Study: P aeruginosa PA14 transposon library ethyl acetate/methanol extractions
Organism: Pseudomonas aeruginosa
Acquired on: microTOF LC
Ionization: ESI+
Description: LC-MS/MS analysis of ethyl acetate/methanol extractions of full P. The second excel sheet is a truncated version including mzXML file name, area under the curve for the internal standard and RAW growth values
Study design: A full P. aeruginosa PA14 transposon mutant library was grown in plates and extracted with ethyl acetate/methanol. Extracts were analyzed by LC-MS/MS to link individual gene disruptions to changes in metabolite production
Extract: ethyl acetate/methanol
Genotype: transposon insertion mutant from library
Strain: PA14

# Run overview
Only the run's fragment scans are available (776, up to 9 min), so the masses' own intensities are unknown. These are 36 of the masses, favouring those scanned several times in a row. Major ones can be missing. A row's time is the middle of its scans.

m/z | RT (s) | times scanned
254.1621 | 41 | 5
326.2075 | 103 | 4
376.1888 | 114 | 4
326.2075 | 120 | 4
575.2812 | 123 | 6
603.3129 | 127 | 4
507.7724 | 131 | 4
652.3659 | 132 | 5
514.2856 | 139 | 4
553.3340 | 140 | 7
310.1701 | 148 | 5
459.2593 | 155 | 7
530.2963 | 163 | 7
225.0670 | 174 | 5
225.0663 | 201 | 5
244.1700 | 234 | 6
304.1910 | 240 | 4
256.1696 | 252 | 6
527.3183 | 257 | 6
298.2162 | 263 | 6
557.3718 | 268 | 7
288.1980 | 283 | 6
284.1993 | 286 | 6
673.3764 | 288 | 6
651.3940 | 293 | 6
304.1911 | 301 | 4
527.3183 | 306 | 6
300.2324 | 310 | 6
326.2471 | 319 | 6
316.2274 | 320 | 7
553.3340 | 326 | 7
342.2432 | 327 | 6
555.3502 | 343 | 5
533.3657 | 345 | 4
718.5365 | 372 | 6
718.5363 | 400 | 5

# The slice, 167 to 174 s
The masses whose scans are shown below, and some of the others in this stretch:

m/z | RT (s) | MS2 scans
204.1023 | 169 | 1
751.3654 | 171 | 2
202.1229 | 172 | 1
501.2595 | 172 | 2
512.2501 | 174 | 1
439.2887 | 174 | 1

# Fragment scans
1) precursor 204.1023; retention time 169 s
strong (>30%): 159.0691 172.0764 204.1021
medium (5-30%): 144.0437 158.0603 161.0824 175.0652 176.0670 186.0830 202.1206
Ion formula probably C12H14NO2+. (p = 0.67).
Annotated peaks: 144.0437: C9H6NO+; 158.0603: C10H8NO+; 172.0764: C11H10NO+; 204.1021: precursor
Ranked candidates for C12H13NO2 [M+H]+: 0.29 1-hydroxy-2-propylquinolin-4-one, CCCc1cc(=O)c2ccccc2n1O; 0.71 other

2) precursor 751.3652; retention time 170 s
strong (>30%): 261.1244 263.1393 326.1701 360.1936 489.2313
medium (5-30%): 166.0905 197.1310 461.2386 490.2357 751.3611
Tentatively CC(C)C(NC(=O)C1CCCN1C(=O)C(N)Cc1ccc(O)cc1)C(=O)NC(CCC(=O)O)C(=O)N1CCCC1C(=O)NC(Cc1ccccc1)C(=O)O or a related isomer (C38H50N6O10, [M+H]+). (p = 0.52).
Annotated peaks: 197.1310: C15H17+; 263.1393: C14H19N2O3+; 751.3611: precursor

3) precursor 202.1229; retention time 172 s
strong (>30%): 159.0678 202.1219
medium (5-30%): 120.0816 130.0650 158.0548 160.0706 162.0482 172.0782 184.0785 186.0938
Tentatively 2-butyl-1H-quinolin-4-one, CCCCc1cc(=O)c2ccccc2[nH]1 (C13H15NO, [M+H]+). (p = 0.65). Likely class: Quinolines and derivatives. This scan alone may not settle the call.
Annotated peaks: 120.0816: C8H10N+; 130.0650: C9H8N+; 202.1219: precursor
Ranked candidates for C13H15NO [M+H]+: 0.65 2-butyl-1H-quinolin-4-one, CCCCc1cc(=O)c2ccccc2[nH]1; 0.03 2-(2-methylpropyl)-1H-quinolin-4-one, CC(C)Cc1cc(=O)c2ccccc2[nH]1; 0.32 other

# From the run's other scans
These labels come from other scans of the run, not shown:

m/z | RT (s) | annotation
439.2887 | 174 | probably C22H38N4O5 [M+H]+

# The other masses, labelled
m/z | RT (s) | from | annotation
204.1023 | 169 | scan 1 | tentatively C12H14NO2+
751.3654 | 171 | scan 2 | tentatively CC(C)C(NC(=O)C1CCCN1C(=O)C(N)Cc1ccc(O)cc1)C(=O)NC(CCC(=O)O)C(=O)N1CCCC1C(=O)NC(Cc1ccccc1)C(=O)O or an isomer, C38H50N6O10 [M+H]+
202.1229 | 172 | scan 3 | tentatively 2-butyl-1H-quinolin-4-one, C13H15NO [M+H]+
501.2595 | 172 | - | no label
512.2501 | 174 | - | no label